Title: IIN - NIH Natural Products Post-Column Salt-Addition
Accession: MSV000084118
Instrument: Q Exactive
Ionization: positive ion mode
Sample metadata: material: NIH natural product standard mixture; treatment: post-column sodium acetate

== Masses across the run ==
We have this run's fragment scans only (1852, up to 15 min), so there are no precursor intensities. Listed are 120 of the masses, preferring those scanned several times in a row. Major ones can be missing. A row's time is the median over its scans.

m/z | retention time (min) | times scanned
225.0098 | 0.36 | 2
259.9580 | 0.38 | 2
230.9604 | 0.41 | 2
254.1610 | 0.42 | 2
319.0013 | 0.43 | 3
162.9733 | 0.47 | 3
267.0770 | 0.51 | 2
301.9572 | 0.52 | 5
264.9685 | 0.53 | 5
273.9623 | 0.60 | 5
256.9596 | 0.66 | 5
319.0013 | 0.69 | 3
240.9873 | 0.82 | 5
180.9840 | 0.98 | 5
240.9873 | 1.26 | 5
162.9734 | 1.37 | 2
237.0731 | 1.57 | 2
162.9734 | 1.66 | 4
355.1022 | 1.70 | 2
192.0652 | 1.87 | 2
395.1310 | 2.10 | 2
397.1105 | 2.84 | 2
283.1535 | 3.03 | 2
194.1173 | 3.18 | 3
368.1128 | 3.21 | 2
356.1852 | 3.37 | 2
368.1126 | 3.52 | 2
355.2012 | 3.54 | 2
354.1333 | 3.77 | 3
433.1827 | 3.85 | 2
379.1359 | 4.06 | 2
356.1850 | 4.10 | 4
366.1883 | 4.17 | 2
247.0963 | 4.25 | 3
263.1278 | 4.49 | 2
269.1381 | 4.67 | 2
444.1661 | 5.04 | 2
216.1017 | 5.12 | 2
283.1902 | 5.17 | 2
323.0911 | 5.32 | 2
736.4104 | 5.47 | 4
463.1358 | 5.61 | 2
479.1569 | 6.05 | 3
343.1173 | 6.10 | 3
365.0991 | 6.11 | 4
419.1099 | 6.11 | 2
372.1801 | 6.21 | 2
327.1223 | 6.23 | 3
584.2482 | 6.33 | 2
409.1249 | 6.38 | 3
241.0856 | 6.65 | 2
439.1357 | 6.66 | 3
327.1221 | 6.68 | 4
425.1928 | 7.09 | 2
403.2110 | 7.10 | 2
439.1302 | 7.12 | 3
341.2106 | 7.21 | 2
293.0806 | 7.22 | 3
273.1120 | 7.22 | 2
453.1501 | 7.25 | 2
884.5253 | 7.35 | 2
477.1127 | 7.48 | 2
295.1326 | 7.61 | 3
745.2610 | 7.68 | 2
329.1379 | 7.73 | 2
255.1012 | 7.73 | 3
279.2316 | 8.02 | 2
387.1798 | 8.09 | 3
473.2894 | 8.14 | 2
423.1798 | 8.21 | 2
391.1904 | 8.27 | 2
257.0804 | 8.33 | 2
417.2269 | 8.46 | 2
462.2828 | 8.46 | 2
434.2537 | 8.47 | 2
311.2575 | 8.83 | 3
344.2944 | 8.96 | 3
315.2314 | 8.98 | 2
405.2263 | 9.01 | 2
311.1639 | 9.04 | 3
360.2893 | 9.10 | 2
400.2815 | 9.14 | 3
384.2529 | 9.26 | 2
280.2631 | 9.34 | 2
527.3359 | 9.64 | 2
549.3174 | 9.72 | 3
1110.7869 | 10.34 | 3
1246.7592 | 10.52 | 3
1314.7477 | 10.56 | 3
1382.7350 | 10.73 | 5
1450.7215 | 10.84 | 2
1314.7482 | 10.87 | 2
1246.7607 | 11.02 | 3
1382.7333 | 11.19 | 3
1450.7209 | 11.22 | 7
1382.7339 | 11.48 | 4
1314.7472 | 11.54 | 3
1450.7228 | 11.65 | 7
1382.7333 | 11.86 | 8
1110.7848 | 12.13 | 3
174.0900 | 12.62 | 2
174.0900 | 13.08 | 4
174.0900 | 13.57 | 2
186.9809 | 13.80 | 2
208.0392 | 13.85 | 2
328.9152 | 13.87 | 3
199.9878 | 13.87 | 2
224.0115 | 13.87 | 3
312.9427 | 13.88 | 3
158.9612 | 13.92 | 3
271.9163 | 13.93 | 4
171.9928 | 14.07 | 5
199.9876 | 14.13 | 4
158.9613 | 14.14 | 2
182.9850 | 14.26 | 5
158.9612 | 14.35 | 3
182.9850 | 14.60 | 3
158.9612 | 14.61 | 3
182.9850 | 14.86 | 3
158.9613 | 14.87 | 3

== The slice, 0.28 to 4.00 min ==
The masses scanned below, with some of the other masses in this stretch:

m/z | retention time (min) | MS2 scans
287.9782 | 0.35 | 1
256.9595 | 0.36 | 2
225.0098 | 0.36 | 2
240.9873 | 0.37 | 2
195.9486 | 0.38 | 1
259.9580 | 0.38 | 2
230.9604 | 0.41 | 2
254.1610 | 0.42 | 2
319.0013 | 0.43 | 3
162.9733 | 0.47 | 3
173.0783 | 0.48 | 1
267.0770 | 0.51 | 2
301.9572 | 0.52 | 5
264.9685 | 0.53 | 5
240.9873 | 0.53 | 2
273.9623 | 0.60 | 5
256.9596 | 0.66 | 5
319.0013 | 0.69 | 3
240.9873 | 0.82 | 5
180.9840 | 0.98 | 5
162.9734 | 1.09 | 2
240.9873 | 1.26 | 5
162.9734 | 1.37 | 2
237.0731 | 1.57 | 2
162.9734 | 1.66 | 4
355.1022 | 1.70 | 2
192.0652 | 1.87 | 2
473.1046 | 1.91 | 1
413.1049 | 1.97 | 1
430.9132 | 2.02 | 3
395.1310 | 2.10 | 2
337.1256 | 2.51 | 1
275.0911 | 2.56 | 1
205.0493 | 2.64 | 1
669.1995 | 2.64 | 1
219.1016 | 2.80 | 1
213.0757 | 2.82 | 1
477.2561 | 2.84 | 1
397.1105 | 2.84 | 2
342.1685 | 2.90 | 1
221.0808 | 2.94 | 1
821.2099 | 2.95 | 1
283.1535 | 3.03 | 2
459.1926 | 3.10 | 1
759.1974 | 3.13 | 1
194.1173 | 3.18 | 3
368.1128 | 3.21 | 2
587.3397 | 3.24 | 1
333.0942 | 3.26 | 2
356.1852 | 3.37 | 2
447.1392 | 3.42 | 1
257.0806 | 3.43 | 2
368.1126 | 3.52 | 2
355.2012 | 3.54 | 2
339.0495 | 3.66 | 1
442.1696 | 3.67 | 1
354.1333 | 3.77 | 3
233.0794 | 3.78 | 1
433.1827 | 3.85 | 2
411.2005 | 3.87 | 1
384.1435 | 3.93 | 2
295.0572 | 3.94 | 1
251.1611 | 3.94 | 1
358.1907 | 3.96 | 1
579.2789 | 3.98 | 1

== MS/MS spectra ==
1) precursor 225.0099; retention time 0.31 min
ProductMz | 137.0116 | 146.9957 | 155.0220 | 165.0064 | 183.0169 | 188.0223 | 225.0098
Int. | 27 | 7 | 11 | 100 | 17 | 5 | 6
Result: Tentative composition C7H10KN2O2S+.
Fragment ions:
- 225.0098 C7H10KN2O2S+ (precursor)
- 165.0064 C5H6KN2O2+ (C2H4S lost)
- 155.0220 C4H8KN2O2+ (C3H2S lost)
- 146.9957 C5H4KN2O+ (C2H6OS lost)
- 137.0116 C4H6KN2O+ (C3H4OS lost)

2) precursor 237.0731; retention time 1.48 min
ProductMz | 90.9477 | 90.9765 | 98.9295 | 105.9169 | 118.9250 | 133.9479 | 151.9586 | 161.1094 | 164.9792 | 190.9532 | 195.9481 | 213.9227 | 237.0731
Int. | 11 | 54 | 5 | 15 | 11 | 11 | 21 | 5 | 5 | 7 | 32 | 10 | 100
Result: Ion formula C10H14NaO5+; adduct and structure open. This ion alone may not settle the call. Much of the strong signal is not assigned to this ion.

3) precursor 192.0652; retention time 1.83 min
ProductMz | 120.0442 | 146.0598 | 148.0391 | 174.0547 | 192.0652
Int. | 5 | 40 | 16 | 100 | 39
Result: Ion C10H10NO3+, likely [M+H]+ of C10H9NO3; structure open.
Fragment ions:
- 192.0652 C10H10NO3+ (precursor)
- 174.0547 C10H8NO2+ (H2O lost)
- 148.0391 C8H6NO2+ (C2H4O lost)
- 146.0598 C9H8NO+ (CH2O2 lost)
- 120.0442 C7H6NO+ (C3H4O2 lost)

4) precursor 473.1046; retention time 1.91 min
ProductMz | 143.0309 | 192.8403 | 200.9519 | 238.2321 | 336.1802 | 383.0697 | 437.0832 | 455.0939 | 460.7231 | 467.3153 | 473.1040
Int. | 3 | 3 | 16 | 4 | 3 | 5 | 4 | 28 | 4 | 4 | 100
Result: Ion formula C21H22NaO11+; adduct and structure open.
Ranked candidates for C21H22O11 [M+Na]+:
- O=C1c2c(cc(O)c(C3OC(CO)C(O)C(O)C3O)c2O)OC(c2ccc(O)cc2)C1O 11%
- other 89%
Fragment ions:
- 473.1040 C21H22NaO11+ (precursor)
- 455.0939 C21H20NaO10+ (H2O lost)
- 143.0309 C4H8NaO4+

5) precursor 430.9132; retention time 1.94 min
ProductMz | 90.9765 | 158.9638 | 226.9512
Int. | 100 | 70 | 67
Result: Likely salt cluster ion.

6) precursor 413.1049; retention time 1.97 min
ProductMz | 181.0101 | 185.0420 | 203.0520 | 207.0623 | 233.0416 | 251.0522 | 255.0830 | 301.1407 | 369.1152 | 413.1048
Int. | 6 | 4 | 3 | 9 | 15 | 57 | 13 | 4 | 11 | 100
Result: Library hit: Secologanoside 7-methyl ester; C16H22O11; [M+Na]+; C=CC1C(OC2OC(CO)C(O)C(O)C2O)OC=C(C(=O)O)C1CC(=O)O. Regioisomers cannot be ruled out by MS2. Class: Lipids and lipid-like molecules / Prenol lipids.
Fragment ions:
- 413.1048 C16H22NaO11+ (precursor)
- 369.1152 C15H22NaO9+ (CO2 lost)
- 255.0830 C10H16NaO6+ (C6H6O5 lost)
- 251.0522 C10H12NaO6+ (C6H10O5 lost)
- 233.0416 C10H10NaO5+ (C6H12O6 lost)
- 207.0623 C9H12NaO4+
- 203.0520 C6H12NaO6+
- 185.0420 C6H10NaO5+
- 181.0101 C6H6NaO5+

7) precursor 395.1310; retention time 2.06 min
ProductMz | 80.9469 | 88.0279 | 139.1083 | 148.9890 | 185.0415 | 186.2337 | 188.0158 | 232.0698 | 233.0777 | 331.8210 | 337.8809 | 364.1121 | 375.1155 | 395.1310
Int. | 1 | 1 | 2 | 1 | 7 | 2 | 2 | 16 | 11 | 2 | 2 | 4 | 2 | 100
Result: Likely Syringin, COc1cc(C=CCO)cc(OC)c1OC1OC(CO)C(O)C(O)C1O or a close isomer (C17H24O9, [M+Na]+). Likely class: Organooxygen compounds.
Fragment ions:
- 395.1310 C17H24NaO9+ (precursor)
- 364.1121 C16H21NaO8+•
- 233.0777 C11H14NaO4+ (C6H10O5 lost)
- 232.0698 C11H13NaO4+•
- 185.0415 C6H10NaO5+
- 139.1083 C7H16NaO+

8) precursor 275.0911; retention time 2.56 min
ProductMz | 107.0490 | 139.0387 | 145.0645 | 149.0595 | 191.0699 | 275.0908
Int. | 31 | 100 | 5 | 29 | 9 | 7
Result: Neutral formula C15H14O5 ([M+H]+); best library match Afzelechin, SMILES Oc1ccc(C2Oc3cc(O)cc(O)c3CC2O)cc1. Stereochemistry is not determined. Belongs to Flavonoids.
Fragment ions:
- 275.0908 C15H15O5+ (precursor)
- 191.0699 C11H11O3+ (C4H4O2 lost)
- 149.0595 C9H9O2+ (C6H6O3 lost)
- 145.0645 C10H9O+ (C5H6O4 lost)
- 139.0387 C7H7O3+ (C8H8O2 lost)
- 107.0490 C7H7O+ hydroxybenzyl

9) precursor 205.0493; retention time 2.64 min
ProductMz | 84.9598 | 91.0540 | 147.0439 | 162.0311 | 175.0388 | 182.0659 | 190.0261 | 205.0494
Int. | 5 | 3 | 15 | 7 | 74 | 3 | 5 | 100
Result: Ion formula C11H9O4+; adduct and structure open.
Fragment ions:
- 205.0494 C11H9O4+ (precursor)
- 175.0388 C10H7O3+ (CH2O lost)
- 147.0439 C9H7O2+ (C2H2O2 lost)
- 91.0540 C7H7+ (C4H2O4 lost)

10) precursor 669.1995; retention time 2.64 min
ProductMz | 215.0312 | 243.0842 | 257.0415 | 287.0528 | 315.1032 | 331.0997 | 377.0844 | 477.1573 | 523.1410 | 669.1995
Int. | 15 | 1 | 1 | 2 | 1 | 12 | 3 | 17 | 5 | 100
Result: Haploperozide, C28H38O17, [M+Na]+, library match (level 2). SMILES COc1cc2ccc(=O)oc2cc1OC1OC(COC2OC(C)C(O)C(O)C2O)C(O)C(O)C1OC1OC(C)C(O)C(O)C1O Stereochemistry is not determined. Compound class: Organic oxygen compounds / Organooxygen compounds.
Fragment ions:
- 669.1995 C28H38NaO17+ (precursor)
- 523.1410 C22H28NaO13+ (C6H10O4 lost)
- 477.1573 C18H30NaO13+ (C10H8O4 lost)
- 377.0844 C16H18NaO9+
- 331.0997 C12H20NaO9+
- 287.0528 C13H12NaO6+
- 215.0312 C10H8NaO4+

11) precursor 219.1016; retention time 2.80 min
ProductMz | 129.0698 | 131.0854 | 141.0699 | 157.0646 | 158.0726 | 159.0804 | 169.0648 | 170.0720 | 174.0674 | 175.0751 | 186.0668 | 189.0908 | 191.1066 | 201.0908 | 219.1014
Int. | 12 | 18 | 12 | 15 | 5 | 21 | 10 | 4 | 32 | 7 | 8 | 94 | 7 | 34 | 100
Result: Ion formula C13H15O3+; adduct and structure open.
Fragment ions:
- 219.1014 C13H15O3+ (precursor)
- 201.0908 C13H13O2+ (H2O lost)
- 191.1066 C12H15O2+ (CO lost)
- 189.0908 C12H13O2+ (CH2O lost)
- 175.0751 C11H11O2+ (C2H4O lost)
- 174.0674 C11H10O2+•
- 169.0648 C12H9O+
- 159.0804 C11H11O+ (C2H4O2 lost)
- 157.0646 C11H9O+ (C2H6O2 lost)
- 141.0699 C11H9+ (C2H6O3 lost)
- 131.0854 C10H11+ (C3H4O3 lost)
- 129.0698 C10H9+ (C3H6O3 lost)

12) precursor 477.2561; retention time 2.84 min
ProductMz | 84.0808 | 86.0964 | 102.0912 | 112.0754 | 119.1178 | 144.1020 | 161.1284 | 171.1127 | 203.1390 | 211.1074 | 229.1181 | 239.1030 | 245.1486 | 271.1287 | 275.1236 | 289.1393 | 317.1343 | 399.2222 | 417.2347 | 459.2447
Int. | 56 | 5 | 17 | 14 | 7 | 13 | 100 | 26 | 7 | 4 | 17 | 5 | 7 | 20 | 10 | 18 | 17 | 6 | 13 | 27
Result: Ion C20H37N4O9+, likely [M+H]+ of C20H36N4O9; structure open. Likely class: Fatty Acyls.
Ranked candidates for C20H36N4O9 [M+H]+:
- arthrobactin, CC(=O)N(O)CCCCCNC(=O)CC(O)(CC(=O)NCCCCCN(O)C(C)=O)C(=O)O 33%
- CC(=O)N(O)CCCCCNC(=O)CC(O)(CC(=O)O)C(=O)NCCCCCN(O)C(C)=O (in silico) 14%
- other 53%
Fragment ions:
- 459.2447 C20H35N4O8+ (H2O lost)
- 417.2347 C18H33N4O7+ (C2H4O2 lost)
- 399.2222 C18H31N4O6+ (C2H6O3 lost)
- 317.1343 C13H21N2O7+ (C7H16N2O2 lost)
- 289.1393 C12H21N2O6+ (C8H16N2O3 lost)
- 275.1236 C11H19N2O6+
- 271.1287 C12H19N2O5+
- 245.1486 C11H21N2O4+
- 239.1030 C11H15N2O4+
- 229.1181 C10H17N2O4+
- 211.1074 C10H15N2O3+
- 203.1390 C9H19N2O3+
- 171.1127 C8H15N2O2+
- 161.1284 C7H17N2O2+
- 144.1020 C7H14NO2+
- 119.1178 C5H15N2O+
- 112.0754 C6H10NO+
- 102.0912 C5H12NO+
- 86.0964 C5H12N+
- 84.0808 C5H10N+

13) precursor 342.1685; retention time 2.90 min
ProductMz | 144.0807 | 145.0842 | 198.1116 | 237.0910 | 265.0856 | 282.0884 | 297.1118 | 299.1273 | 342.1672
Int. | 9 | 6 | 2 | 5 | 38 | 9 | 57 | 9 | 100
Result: Magnoflorine, C20H24NO4, [M]+, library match (level 2). SMILES C1C[N+](C)(C)C2Cc3ccc(OC)c(O)c3-c3c(O)c(OC)cc1c32 Regioisomers cannot be ruled out by MS2. (Alkaloids and derivatives / Aporphines).
Fragment ions:
- 342.1672 C20H24NO4+ (precursor)
- 299.1273 C18H19O4+ (C2H5N lost)
- 297.1118 C18H17O4+ (C2H7N lost)
- 282.0884 C17H14O4+•
- 265.0856 C17H13O3+
- 237.0910 C16H13O2+ (C4H11NO2 lost)

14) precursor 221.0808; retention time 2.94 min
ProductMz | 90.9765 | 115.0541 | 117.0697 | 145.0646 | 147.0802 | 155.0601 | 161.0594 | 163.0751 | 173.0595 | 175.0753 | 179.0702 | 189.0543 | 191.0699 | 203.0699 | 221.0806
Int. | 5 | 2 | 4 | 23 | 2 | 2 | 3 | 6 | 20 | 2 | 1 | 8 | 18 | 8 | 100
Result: Ion formula C12H13O4+; adduct and structure open. Likely class: Tetralins.
Fragment ions:
- 221.0806 C12H13O4+ (precursor)
- 203.0699 C12H11O3+ (H2O lost)
- 191.0699 C11H11O3+ (CH2O lost)
- 189.0543 C11H9O3+ (CH4O lost)
- 179.0702 C10H11O3+ (C2H2O lost)
- 175.0753 C11H11O2+ (CH2O2 lost)
- 173.0595 C11H9O2+ (CH4O2 lost)
- 163.0751 C10H11O2+ (C2H2O2 lost)
- 161.0594 C10H9O2+ (C2H4O2 lost)
- 147.0802 C10H11O+ (C2H2O3 lost)
- 145.0646 C10H9O+ (C2H4O3 lost)
- 117.0697 C9H9+ (C3H4O4 lost)
- 115.0541 C9H7+ (C3H6O4 lost)

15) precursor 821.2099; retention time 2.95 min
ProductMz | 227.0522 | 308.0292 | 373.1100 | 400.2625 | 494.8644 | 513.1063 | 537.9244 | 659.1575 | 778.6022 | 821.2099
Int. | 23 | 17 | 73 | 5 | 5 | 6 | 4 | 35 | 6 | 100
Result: Ion C35H42NaO21+, likely [M+Na]+ of C35H42O21; structure open. Likely class: Flavonoids.
Ranked candidates for C35H42O21 [M+Na]+:
- CC(=O)OCC1OC(Oc2c(-c3ccc(O)cc3)oc3cc(OC4OC(CO)C(O)C(O)C4O)cc(O)c3c2=O)C(OC2OC(C)C(O)C(O)C2O)C(O)C1O 19%
- CC(=O)OCC1OC(OC2C(Oc3c(-c4ccc(O)cc4)oc4cc(OC5OC(CO)C(O)C(O)C5O)cc(O)c4c3=O)OC(C)C(O)C2O)C(O)C(O)C1O (in silico) 4%
- other 77%
Fragment ions:
- 821.2099 C35H42NaO21+ (precursor)
- 659.1575 C29H32NaO16+ (C6H10O5 lost)
- 373.1100 C14H22NaO10+
- 308.0292 C15H9NaO6+•
- 227.0522 C8H12NaO6+

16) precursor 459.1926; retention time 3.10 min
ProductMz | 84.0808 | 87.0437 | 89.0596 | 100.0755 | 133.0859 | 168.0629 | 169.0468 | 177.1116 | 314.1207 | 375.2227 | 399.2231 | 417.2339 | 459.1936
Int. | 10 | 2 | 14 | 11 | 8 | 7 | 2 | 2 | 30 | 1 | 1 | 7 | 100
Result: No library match. No confident formula.

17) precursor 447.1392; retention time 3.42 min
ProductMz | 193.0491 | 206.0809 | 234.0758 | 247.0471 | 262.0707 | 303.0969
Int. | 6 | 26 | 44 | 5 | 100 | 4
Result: Neutral formula C21H22N2O9 ([M+H]+); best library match Trichodermamide C, SMILES COc1ccc2cc(N(C)C(=O)C3=NOC4C(O)C=CC(O)C4(O)C3)c(=O)oc2c1OC. No standard was run, so an isomer is possible. Belongs to Phenylpropanoids and polyketides / Coumarins and derivatives.
Fragment ions:
- 303.0969 C15H15N2O5+ (C6H8O4 lost)
- 262.0707 C13H12NO5+ (*C(=O)N(C)c1cc2ccc(OC)c(OC)c2oc1=O)
- 234.0758 C12H12NO4+ (*N(C)c1cc2ccc(OC)c(OC)c2oc1=O)
- 206.0809 C11H12NO3+
- 193.0491 C10H9O4+

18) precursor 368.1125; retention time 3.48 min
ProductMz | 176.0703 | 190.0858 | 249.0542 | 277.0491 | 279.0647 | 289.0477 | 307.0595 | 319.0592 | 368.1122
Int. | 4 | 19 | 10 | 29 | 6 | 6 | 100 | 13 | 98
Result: Putatively Bicuculline (C20H17NO6, [M+H]+): CN1CCc2cc3c(cc2C1C1OC(=O)c2c1ccc1c2OCO1)OCO3 No standard was run, so an isomer is possible. (Alkaloids and derivatives > Phthalide isoquinolines).
Fragment ions:
- 368.1122 C20H18NO6+ (precursor)
- 319.0592 C19H11O5+
- 307.0595 C18H11O5+ (C2H7NO lost)
- 279.0647 C17H11O4+ (C3H7NO2 lost)
- 277.0491 C17H9O4+ (C3H9NO2 lost)
- 249.0542 C16H9O3+ (C4H9NO3 lost)
- 190.0858 C11H12NO2+ (*C1c2cc3c(cc2CCN1C)OCO3)
- 176.0703 C10H10NO2+ (C10H8O4 lost)

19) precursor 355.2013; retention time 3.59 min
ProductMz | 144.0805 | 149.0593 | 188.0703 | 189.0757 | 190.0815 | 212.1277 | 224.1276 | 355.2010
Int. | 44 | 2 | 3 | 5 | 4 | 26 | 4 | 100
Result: Yohimbine, C21H26N2O3, [M+H]+, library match (level 2). SMILES COC(=O)C1C(O)CCC2CN3CCc4c([nH]c5ccccc45)C3CC21 Regioisomers cannot be ruled out by MS2. Class: Alkaloids and derivatives / Yohimbine alkaloids.
Fragment ions:
- 355.2010 C21H27N2O3+ (precursor)
- 224.1276 C12H18NO3+ (C9H9N lost)
- 212.1277 C11H18NO3+ (C10H9N lost)
- 144.0805 C10H10N+

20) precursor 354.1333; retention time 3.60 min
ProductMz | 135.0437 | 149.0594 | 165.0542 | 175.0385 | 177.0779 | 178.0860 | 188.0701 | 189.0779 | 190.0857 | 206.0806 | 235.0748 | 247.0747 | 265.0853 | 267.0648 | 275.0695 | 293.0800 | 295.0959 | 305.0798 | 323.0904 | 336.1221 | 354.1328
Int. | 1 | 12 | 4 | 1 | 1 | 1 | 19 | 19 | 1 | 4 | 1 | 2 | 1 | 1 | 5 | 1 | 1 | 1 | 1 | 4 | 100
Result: [M+H]+, C20H19NO5, C1c2c(ccc3c2OCO3)CC(=O)c2cc3c(cc2CCN1C)OCO3, Protopine [level 2] Alternative with the same formula: 3-methyl-8,10,20,22-tetraoxa-3-azapentacyclo[15.7.0.0,.0,.0,]tetracosa-1(17),5,7(11),12,18,23-hexaen-14-one (CN1Cc2cc3c(cc2CCC(=O)c2cc4c(cc2C1)OCO4)OCO3). (Alkaloids and derivatives / Protopine alkaloids).
Fragment ions:
- 354.1328 C20H20NO5+ (precursor)
- 336.1221 C20H18NO4+ (H2O lost)
- 323.0904 C19H15O5+ (CH5N lost)
- 305.0798 C19H13O4+
- 295.0959 C18H15O4+ (C2H5NO lost)
- 293.0800 C18H13O4+ (C2H7NO lost)
- 275.0695 C18H11O3+
- 267.0648 C16H11O4+ (C4H9NO lost)
- 265.0853 C17H13O3+ (C3H7NO2 lost)
- 247.0747 C17H11O2+ (C3H9NO3 lost)
- 235.0748 C16H11O2+ (C4H9NO3 lost)
- 206.0806 C11H12NO3+ (C9H8O2 lost)
- 190.0857 C11H12NO2+ (C9H8O3 lost)
- 189.0779 C11H11NO2+•
- 188.0701 C11H10NO2+ (C9H10O3 lost)
- 178.0860 C10H12NO2+ (C10H8O3 lost)
- 175.0385 C10H7O3+ (C10H13NO2 lost)
- 165.0542 C9H9O3+ (C11H11NO2 lost)
- 149.0594 C9H9O2+
- 135.0437 C8H7O2+

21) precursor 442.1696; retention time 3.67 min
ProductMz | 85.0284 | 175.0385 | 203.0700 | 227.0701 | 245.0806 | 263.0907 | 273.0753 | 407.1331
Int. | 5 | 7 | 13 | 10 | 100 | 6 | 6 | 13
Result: [M+NH4]+ of Praeroside II (C20H24O10); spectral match. CC1(C)Oc2ccc3ccc(=O)oc3c2C(O)C1OC1OC(CO)C(O)C(O)C1O A positional isomer or stereoisomer could give the same spectrum. Class: Coumarins and derivatives.
Fragment ions:
- 263.0907 C14H15O5+ (C6H13NO5 lost)
- 245.0806 C14H13O4+ (C6H15NO6 lost)
- 227.0701 C14H11O3+
- 203.0700 C12H11O3+
- 85.0284 C4H5O2+

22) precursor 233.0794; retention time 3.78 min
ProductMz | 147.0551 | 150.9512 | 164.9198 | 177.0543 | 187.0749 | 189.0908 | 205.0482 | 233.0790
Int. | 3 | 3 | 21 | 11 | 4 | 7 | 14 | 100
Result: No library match. No confident formula. Neutral losses: C2H4 to 205.0482, CH2O2 to 187.0749.

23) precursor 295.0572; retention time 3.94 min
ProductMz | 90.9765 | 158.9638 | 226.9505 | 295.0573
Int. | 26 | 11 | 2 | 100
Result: Tentative composition C15H12NaO5+.

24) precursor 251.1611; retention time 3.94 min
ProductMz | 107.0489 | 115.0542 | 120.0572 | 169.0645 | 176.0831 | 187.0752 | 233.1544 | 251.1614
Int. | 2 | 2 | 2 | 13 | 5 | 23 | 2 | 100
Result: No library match. No confident formula.

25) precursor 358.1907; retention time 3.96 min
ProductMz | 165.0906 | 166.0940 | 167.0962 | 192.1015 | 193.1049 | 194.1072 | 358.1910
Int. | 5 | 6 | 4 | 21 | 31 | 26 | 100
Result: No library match. No confident formula.

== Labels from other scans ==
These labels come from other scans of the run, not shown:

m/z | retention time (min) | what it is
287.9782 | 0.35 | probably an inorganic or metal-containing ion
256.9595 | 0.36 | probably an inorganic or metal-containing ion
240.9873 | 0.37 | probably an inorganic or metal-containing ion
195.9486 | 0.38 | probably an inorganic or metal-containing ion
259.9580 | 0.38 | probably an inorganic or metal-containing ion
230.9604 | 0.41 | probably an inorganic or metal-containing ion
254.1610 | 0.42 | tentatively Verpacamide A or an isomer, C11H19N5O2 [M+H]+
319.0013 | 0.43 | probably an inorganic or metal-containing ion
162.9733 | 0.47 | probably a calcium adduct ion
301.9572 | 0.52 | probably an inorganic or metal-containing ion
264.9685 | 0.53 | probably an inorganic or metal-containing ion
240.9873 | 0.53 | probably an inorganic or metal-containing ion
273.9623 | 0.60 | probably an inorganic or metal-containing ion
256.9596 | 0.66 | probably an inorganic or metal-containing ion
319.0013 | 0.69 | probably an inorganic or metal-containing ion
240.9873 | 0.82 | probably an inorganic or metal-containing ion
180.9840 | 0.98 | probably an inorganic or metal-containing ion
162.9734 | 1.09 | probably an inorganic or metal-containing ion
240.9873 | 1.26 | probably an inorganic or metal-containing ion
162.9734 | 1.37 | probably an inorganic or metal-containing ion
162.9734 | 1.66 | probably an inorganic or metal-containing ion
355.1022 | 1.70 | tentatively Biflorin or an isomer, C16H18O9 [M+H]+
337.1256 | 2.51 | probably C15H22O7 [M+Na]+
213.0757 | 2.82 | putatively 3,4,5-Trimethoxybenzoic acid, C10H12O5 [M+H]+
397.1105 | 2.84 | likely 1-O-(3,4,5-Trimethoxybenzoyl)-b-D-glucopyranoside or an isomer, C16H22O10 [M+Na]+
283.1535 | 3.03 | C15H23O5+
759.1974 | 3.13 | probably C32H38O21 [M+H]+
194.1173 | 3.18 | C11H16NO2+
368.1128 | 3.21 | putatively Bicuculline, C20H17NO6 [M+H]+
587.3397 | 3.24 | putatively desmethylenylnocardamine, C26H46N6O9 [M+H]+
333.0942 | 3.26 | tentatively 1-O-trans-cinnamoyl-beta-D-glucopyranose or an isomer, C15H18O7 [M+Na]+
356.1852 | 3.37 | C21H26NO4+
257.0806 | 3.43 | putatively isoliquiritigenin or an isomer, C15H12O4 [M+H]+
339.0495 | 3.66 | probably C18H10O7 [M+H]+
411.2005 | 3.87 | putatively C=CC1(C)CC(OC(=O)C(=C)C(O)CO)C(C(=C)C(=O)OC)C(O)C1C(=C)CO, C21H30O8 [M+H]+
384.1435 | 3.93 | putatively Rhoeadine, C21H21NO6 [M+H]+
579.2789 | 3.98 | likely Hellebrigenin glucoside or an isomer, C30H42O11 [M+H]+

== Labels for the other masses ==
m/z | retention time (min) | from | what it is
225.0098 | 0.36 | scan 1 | tentatively C7H10KN2O2S+
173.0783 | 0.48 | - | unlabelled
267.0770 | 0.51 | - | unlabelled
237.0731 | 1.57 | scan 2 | probably C10H14NaO5+ (the spectrum may be mixed)
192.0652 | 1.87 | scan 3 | probably C10H9NO3 [M+H]+
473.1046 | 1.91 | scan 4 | C21H22NaO11+
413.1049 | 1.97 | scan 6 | putatively Secologanoside 7-methyl ester or an isomer, C16H22O11 [M+Na]+
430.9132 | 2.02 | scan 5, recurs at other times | probably a salt cluster ion (perhaps background, or a peak's tail)
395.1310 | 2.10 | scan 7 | likely Syringin or an isomer, C17H24O9 [M+Na]+
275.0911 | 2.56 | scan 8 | putatively Afzelechin, C15H14O5 [M+H]+
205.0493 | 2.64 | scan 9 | C11H9O4+
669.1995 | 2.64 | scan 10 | putatively Haploperozide or an isomer, C28H38O17 [M+Na]+
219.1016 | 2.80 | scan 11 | C13H15O3+
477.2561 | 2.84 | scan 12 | probably C20H36N4O9 [M+H]+
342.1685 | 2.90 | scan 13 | putatively Magnoflorine, C20H24NO4 [M]+
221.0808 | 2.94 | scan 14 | C12H13O4+
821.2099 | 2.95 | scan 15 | probably C35H42O21 [M+Na]+
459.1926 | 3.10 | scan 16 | unlabelled
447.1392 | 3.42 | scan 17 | putatively Trichodermamide C, C21H22N2O9 [M+H]+
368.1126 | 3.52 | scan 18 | putatively Bicuculline, C20H17NO6 [M+H]+
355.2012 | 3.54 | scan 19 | putatively Yohimbine, C21H26N2O3 [M+H]+
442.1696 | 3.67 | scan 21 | putatively Praeroside II or an isomer, C20H24O10 [M+NH4]+
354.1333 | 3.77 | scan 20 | putatively Protopine or an isomer, C20H19NO5 [M+H]+
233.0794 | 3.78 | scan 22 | unlabelled
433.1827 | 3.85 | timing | probably [M+Na]+ of the molecule that gives 411.2005 (C21H30O8)
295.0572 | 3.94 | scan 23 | tentatively C15H12NaO5+
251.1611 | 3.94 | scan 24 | unlabelled
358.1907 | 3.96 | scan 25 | unlabelled

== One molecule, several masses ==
- At 3.87 min, 2 masses probably come from one molecule, putatively C=CC1(C)CC(OC(=O)C(=C)C(O)CO)C(C(=C)C(=O)OC)C(O)C1C(=C)CO (C21H30O8): 411.2005 [M+H]+ and 433.1827 [M+Na]+.